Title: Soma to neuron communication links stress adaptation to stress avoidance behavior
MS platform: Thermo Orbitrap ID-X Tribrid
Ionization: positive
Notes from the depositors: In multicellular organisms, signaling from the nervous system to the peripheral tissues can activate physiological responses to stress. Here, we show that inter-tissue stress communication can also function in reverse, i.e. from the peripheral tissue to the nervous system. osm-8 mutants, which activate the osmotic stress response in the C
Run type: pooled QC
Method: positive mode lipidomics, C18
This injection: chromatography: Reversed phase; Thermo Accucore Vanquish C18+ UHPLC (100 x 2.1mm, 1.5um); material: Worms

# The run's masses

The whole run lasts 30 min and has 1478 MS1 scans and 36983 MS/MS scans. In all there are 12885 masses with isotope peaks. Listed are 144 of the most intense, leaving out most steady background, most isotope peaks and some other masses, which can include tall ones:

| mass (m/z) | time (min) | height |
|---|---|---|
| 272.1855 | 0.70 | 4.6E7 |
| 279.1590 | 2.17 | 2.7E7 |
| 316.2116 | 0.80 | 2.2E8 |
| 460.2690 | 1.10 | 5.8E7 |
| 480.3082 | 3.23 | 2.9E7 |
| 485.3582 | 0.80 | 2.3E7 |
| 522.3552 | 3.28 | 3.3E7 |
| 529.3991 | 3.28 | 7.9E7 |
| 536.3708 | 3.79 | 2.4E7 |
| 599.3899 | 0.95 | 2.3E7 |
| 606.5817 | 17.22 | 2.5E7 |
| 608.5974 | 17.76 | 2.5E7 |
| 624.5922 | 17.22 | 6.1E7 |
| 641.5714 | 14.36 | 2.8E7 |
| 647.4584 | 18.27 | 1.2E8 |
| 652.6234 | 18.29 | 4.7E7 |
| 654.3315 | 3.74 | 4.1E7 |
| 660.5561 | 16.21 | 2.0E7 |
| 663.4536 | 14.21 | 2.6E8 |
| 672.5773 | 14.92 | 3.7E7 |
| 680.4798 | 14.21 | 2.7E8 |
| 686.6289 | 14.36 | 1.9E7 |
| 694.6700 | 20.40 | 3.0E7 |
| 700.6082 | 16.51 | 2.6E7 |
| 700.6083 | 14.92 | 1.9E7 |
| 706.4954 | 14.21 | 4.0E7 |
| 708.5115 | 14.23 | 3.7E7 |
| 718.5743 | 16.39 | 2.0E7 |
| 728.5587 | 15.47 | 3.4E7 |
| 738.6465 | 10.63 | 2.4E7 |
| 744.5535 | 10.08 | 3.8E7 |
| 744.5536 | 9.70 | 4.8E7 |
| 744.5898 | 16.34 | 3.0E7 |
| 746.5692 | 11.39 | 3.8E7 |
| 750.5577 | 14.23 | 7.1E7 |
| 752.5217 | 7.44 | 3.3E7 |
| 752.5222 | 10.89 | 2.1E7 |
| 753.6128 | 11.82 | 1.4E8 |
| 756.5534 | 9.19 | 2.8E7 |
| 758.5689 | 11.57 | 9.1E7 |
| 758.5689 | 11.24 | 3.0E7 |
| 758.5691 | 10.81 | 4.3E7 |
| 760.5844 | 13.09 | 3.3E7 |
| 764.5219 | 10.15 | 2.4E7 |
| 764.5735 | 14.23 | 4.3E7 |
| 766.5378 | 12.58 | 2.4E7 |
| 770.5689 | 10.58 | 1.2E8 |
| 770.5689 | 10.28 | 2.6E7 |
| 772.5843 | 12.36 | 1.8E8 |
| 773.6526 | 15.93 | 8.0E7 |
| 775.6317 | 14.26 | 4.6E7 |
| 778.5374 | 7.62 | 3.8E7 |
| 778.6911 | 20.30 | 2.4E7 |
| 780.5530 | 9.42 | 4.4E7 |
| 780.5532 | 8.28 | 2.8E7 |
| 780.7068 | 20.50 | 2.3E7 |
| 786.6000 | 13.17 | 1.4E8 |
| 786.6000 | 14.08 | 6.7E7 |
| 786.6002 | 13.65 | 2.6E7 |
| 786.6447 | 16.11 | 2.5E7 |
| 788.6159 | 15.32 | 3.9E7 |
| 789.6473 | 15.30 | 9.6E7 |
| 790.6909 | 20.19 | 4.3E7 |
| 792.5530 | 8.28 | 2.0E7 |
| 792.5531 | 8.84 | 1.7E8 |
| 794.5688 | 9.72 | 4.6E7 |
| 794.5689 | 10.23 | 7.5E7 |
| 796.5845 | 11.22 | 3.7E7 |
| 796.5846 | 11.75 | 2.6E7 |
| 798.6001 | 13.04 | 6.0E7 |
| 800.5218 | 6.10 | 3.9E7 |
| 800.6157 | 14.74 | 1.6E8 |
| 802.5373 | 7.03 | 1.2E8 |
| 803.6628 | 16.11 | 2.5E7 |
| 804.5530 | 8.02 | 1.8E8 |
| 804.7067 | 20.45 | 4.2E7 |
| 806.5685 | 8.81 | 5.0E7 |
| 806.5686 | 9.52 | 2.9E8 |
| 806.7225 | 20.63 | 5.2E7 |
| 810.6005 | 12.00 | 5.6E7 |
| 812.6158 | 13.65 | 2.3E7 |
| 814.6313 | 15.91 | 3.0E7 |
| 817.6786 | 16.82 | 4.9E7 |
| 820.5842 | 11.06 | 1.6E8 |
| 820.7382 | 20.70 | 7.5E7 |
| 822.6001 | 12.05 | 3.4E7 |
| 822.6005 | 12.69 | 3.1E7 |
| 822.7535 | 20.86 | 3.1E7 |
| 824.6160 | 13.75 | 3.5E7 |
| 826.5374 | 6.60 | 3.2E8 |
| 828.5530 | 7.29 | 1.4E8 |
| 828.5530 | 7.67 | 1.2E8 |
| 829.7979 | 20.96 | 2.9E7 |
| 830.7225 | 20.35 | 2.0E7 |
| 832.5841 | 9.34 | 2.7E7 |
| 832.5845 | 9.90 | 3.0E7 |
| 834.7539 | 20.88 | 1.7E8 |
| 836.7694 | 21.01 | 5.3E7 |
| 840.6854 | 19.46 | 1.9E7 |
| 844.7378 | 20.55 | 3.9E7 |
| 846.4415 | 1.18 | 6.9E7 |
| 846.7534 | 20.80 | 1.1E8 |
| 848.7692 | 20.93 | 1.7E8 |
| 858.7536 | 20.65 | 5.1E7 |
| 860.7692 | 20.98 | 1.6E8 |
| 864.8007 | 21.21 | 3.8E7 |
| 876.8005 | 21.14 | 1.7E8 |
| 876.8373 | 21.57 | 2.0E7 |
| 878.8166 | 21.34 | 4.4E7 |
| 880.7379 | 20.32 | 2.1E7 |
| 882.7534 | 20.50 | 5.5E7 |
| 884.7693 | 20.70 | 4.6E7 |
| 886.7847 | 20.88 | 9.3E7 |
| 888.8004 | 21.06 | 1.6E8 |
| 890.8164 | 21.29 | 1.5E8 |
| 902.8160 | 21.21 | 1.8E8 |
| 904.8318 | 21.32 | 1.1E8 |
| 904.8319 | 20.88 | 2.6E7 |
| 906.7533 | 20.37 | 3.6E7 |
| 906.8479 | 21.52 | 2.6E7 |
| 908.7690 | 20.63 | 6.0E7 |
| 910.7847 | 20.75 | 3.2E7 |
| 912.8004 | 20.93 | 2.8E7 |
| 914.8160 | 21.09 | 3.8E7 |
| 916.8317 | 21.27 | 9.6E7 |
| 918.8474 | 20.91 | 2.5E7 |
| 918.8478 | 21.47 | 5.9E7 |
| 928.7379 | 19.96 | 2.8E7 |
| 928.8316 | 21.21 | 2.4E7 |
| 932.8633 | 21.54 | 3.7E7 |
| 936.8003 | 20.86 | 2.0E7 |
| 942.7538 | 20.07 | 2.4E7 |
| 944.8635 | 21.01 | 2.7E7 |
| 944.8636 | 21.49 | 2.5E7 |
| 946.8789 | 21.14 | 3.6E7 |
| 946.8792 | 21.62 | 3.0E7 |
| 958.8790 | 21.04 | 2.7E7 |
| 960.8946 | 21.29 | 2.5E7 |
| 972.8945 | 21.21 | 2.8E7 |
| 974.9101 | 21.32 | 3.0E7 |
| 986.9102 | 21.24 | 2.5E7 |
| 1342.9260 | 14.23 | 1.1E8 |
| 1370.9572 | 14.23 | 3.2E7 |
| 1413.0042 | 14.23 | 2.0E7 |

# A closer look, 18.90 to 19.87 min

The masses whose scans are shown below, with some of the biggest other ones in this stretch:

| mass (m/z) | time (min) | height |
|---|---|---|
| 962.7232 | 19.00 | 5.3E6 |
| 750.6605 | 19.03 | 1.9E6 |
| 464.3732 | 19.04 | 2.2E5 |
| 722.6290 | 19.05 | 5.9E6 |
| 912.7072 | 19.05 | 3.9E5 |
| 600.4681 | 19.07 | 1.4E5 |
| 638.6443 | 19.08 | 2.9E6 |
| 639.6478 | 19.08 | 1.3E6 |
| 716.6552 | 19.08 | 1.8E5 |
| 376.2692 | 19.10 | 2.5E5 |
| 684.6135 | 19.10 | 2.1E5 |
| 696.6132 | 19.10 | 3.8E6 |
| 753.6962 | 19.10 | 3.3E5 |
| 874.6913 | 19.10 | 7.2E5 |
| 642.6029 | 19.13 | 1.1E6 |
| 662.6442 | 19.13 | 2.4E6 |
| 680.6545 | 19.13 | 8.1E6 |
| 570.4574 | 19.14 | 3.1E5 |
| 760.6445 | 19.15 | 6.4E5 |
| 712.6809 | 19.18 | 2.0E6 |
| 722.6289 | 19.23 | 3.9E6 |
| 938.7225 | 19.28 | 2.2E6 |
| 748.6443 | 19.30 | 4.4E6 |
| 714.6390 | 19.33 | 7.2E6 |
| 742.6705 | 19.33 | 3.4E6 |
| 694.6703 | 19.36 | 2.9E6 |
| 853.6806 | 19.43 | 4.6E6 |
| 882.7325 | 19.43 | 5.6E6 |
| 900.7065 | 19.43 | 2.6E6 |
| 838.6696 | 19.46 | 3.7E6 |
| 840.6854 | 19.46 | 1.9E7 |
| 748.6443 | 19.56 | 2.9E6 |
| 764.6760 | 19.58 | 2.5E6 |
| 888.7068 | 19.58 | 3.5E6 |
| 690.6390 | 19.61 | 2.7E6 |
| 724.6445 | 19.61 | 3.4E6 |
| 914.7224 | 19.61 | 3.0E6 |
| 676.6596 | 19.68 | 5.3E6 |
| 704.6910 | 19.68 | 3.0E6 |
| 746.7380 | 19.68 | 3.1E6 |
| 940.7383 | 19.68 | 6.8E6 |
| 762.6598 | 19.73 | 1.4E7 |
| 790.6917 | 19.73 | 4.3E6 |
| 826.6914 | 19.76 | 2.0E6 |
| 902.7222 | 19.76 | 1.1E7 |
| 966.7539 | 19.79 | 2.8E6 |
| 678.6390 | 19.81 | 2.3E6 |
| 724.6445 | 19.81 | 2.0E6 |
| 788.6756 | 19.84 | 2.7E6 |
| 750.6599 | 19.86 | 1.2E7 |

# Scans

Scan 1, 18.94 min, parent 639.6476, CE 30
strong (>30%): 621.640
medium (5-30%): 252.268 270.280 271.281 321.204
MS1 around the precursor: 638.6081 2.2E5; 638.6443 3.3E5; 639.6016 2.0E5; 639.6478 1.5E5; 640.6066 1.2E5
[M+H]+ of Cer 41:0;O2, C41H83NO3. The selected precursor is its M+1 isotope peak. Estimated probability 0.93. The spectrum may be mixed.

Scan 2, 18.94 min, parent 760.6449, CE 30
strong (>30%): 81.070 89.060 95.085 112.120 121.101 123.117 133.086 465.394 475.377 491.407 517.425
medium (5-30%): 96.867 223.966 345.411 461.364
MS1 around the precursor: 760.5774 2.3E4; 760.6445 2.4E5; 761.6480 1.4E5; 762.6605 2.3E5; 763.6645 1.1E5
[M+NH4]+ of TG 44:4, C47H82O6 (rule-based lipid annotation).
Peaks:
517.425 = C33H57O4+
491.407 = C31H55O4+
475.377 = C30H51O4+
123.117 = C9H15+
121.101 = C9H13+
95.085 = C7H11+
81.070 = C6H9+

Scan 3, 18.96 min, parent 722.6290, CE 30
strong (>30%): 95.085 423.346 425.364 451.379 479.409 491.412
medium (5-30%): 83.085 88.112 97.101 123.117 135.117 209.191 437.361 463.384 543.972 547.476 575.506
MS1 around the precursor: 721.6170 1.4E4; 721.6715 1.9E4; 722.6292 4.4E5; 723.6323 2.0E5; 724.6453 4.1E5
Tentative composition C44H84NO6+.
Peaks:
479.409 = C30H55O4+
437.361 = C27H49O4+
423.346 = C26H47O4+
209.191 = C14H25O+
135.117 = C10H15+
123.117 = C9H15+
97.101 = C7H13+
95.085 = C7H11+
83.085 = C6H11+

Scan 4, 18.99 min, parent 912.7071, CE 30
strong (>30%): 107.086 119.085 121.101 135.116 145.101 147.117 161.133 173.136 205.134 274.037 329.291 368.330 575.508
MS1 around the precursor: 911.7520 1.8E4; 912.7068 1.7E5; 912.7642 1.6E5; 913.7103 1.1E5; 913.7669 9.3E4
Ion formula C59H94NO6+; adduct and structure open. Estimated probability 0.98. Likely class: Glycerolipids. A better scan would help confirm this.
Peaks:
368.330 = C26H42N+
161.133 = C12H17+
147.117 = C11H15+
145.101 = C11H13+
135.116 = C10H15+
121.101 = C9H13+
119.085 = C9H11+
107.086 = C8H11+

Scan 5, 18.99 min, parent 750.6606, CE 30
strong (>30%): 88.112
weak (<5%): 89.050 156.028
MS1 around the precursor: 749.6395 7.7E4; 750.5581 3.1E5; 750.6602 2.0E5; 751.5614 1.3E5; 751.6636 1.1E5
Tentative composition C46H88NO6+. A better scan would help confirm this. Estimated probability 0.75. The spectrum may be mixed.

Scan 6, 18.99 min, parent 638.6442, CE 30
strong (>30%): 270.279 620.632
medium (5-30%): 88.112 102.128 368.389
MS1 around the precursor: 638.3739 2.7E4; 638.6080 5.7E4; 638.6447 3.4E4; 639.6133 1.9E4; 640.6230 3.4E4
C41H84NO3+; most likely C41H83NO3 as [M+H]+. No structure assigned. Estimated probability 0.99. Likely class: Sphingolipids.
Peaks:
620.632 = C41H82NO2+ (H2O lost)
368.389 = C24H50NO+
270.279 = C17H36NO+
102.128 = C6H16N+
88.112 = C5H14N+

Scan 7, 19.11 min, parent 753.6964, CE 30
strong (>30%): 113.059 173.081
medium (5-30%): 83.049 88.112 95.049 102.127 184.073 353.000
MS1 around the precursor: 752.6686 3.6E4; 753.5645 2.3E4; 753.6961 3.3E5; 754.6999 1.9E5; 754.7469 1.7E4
Fragments with one fitting formula: 173.081 C8H13O4+, 113.059 C6H9O2+, 102.127 C6H16N+, 95.049 C6H7O+, 88.112 C5H14N+, 83.049 C5H7O+.

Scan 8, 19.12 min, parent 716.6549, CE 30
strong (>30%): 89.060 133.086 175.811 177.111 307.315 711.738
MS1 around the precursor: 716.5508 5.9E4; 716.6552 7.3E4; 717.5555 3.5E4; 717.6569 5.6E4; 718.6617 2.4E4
Tentative composition C46H86NO4+. The call may need more than this one scan. Estimated probability 0.64.
Possible structures for C46H82O4 [M+NH4]+ (probability):
CCCCCCCCCCCCCCCC(=O)OC(CO)COC1CCC2(C)C(=CCC3C2CCC2(C)C(C(C)CCCC(C)C)CCC32)C1 (0.20)
something else (0.80)

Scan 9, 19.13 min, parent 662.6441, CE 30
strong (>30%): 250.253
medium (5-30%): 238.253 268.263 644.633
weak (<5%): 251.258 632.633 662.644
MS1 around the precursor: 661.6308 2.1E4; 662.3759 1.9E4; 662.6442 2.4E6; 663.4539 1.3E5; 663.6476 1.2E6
C43H84NO3+; most likely C43H83NO3 as [M+H]+. No structure assigned. Estimated probability 0.99. Likely class: Sphingolipids.
Peaks:
662.644 = C43H84NO3+ (precursor)
644.633 = C43H82NO2+ (H2O lost)
268.263 = C17H34NO+
250.253 = C17H32N+
238.253 = C16H32N+

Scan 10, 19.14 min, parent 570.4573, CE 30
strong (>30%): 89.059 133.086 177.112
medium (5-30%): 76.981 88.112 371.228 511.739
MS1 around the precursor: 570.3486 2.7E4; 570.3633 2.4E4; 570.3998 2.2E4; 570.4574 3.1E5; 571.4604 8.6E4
C29H64NO9+; most likely C29H60O9 as [M+NH4]+. No structure assigned. Estimated probability 0.94. Likely class: Organooxygen compounds.
Possible structures for C29H60O9 [M+NH4]+ (probability):
CCCCCCCCCCCC(C)OCCOCCOCCOCCOCCOCCOCCOCCO (0.26)
CCCCCCCCCCCCCOCCOCCOCCOCCOCCOCCOCCOCCO (0.14)
CCCCCCCCCCC(CC)OCCOCCOCCOCCOCCOCCOCCOCCO (in silico) (0.04)
CCCCCCC(CCCCCC)OCCOCCOCCOCCOCCOCCOCCOCCO (in silico) (0.03)
something else (0.53)
Peaks:
371.228 = C16H35O9+
177.112 = C8H17O4+
133.086 = C6H13O3+
89.059 = C4H9O2+

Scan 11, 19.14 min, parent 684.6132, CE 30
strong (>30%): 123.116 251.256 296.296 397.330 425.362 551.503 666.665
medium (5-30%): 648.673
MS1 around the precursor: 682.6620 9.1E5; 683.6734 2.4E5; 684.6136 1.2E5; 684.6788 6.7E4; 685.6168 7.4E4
[M+NH4]+ of TG 38:0, C41H78O6 (rule-based lipid annotation).
Peaks:
551.503 = C35H67O4+
425.362 = C26H49O4+
397.330 = C24H45O4+
123.116 = C9H15+

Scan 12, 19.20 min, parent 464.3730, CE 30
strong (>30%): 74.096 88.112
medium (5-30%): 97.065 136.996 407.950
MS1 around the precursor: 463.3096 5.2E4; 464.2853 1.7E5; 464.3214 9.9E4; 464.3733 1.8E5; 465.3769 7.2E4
Ion formula C28H50NO4+; adduct and structure open. Estimated probability 0.94.
Peaks:
97.065 = C6H9O+
88.112 = C5H14N+
74.096 = C4H12N+

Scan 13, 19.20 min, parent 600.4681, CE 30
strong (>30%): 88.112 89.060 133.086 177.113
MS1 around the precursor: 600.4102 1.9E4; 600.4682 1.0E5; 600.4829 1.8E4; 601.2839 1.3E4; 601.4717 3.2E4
Tentative composition C30H66NO10+. Estimated probability 0.89. Likely class: Organooxygen compounds.
Peaks:
177.113 = C8H17O4+
133.086 = C6H13O3+
89.060 = C4H9O2+

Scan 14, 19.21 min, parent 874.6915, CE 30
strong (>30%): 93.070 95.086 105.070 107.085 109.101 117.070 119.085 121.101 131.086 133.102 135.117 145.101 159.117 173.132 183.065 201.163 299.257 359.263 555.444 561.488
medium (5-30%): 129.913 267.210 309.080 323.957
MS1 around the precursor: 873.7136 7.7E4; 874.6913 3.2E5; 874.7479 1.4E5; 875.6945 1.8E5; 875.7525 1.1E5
Ion formula C56H92NO6+; adduct and structure open. Estimated probability 1.00. Likely class: Glycerolipids.
Peaks:
561.488 = C36H65O4+
555.444 = C39H57NO+•
299.257 = C18H35O3+
267.210 = C20H27+
201.163 = C15H21+
183.065 = C9H11O4+
173.132 = C13H17+
159.117 = C12H15+
145.101 = C11H13+
135.117 = C10H15+
133.102 = C10H13+
131.086 = C10H11+
121.101 = C9H13+
119.085 = C9H11+
117.070 = C9H9+
109.101 = C8H13+
107.085 = C8H11+
105.070 = C8H9+
95.086 = C7H11+
93.070 = C7H9+

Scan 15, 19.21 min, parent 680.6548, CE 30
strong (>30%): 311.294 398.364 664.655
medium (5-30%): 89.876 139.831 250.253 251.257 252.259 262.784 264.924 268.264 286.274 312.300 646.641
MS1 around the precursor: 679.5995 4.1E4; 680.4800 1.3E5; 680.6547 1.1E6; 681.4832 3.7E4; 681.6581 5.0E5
A weak lead: Cer 43:1;O3, C43H85NO4, [M+H]+. A better scan would help confirm this. Estimated probability 0.57.
Peaks:
311.294 = C20H39O2+
286.274 = C17H36NO2+
250.253 = C17H32N+

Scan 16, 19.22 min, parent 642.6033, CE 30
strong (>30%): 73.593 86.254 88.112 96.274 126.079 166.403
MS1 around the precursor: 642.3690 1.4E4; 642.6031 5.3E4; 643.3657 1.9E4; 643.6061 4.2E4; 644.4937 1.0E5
Ion formula C39H80NO5+; adduct and structure open. A better scan would help confirm this. Some main peaks are unassigned, so the spectrum may be mixed.

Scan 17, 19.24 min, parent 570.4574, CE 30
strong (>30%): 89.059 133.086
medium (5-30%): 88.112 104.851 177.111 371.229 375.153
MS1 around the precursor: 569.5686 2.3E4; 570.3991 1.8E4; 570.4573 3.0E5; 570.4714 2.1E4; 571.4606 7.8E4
C29H64NO9+; most likely C29H60O9 as [M+NH4]+. No structure assigned. Estimated probability 0.94. Likely class: Organooxygen compounds.
Possible structures for C29H60O9 [M+NH4]+ (probability):
CCCCCCCCCCCC(C)OCCOCCOCCOCCOCCOCCOCCOCCO (0.26)
CCCCCCCCCCCCCOCCOCCOCCOCCOCCOCCOCCOCCO (0.14)
CCCCCCCCCCC(CC)OCCOCCOCCOCCOCCOCCOCCOCCO (in silico) (0.04)
CCCCCCC(CCCCCC)OCCOCCOCCOCCOCCOCCOCCOCCO (in silico) (0.03)
something else (0.53)
Peaks:
177.111 = C8H17O4+
133.086 = C6H13O3+
89.059 = C4H9O2+

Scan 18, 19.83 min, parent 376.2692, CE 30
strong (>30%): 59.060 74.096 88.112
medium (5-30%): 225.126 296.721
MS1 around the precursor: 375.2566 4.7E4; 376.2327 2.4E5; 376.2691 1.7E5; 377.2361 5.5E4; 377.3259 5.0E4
Tentative composition C19H38NO6+. A better scan would help confirm this. Estimated probability 0.83. The spectrum may be mixed.
Peaks:
88.112 = C5H14N+
74.096 = C4H12N+

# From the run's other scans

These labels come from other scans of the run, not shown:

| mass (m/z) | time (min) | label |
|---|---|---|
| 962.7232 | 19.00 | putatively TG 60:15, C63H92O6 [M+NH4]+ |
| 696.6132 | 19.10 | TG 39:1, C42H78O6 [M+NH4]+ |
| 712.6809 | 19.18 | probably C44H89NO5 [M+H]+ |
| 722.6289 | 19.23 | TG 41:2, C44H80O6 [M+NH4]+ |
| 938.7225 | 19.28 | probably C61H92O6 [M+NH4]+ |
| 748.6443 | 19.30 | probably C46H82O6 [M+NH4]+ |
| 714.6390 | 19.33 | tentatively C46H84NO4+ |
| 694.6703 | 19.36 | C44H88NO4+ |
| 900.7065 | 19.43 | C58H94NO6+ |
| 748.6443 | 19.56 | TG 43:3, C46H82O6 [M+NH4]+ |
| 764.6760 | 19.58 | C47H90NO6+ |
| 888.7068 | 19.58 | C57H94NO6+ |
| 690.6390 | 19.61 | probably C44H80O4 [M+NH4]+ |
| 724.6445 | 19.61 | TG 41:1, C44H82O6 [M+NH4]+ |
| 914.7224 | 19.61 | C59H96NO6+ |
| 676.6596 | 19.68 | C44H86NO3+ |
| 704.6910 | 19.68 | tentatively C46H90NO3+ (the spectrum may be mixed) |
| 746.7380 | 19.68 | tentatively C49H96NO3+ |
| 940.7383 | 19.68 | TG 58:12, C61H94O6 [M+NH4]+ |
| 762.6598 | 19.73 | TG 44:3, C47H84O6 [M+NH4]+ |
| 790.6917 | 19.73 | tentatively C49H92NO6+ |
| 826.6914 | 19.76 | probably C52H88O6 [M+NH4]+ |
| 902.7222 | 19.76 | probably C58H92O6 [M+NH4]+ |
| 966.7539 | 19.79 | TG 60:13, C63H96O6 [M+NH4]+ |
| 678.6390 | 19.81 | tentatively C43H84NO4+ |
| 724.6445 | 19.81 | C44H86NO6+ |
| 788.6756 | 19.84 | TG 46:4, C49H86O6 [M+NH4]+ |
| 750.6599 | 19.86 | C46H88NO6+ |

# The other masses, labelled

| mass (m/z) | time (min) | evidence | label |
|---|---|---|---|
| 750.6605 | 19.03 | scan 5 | tentatively C46H88NO6+ (the spectrum may be mixed) |
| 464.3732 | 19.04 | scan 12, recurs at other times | C28H50NO4+ (perhaps background, or a peak's tail) |
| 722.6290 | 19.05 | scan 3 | tentatively C44H84NO6+ |
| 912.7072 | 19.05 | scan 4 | probably C59H94NO6+ |
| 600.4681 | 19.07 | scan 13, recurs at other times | tentatively C30H66NO10+ (perhaps background, or a peak's tail) |
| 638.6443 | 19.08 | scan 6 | probably C41H83NO3 [M+H]+ |
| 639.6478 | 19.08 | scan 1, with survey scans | probably an isotope peak of 638.6443 |
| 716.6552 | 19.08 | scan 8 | tentatively C46H86NO4+ |
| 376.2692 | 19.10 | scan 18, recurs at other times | tentatively C19H38NO6+ (the spectrum may be mixed) (perhaps background, or a peak's tail) |
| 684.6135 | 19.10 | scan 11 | TG 38:0, C41H78O6 [M+NH4]+ |
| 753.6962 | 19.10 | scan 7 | no label |
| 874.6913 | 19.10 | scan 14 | C56H92NO6+ |
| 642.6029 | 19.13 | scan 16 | probably C39H80NO5+ (the spectrum may be mixed) |
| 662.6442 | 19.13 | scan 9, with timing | probably [M+H-H2O]+ of the molecule that gives 680.6545 (tentatively Cer 43:1;O3) |
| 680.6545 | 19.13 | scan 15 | tentatively Cer 43:1;O3, C43H85NO4 [M+H]+ |
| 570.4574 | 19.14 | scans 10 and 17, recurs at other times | probably C29H60O9 [M+NH4]+ (perhaps background, or a peak's tail) |
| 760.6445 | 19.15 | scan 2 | TG 44:4, C47H82O6 [M+NH4]+ |
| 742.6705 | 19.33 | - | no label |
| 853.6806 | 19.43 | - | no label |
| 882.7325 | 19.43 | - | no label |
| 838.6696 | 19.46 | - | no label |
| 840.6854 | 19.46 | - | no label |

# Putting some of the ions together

- At 19.13 min, 2 masses probably come from one molecule, tentatively Cer 43:1;O3 (C43H85NO4): 680.6545 [M+H]+ and 662.6442 [M+H-H2O]+.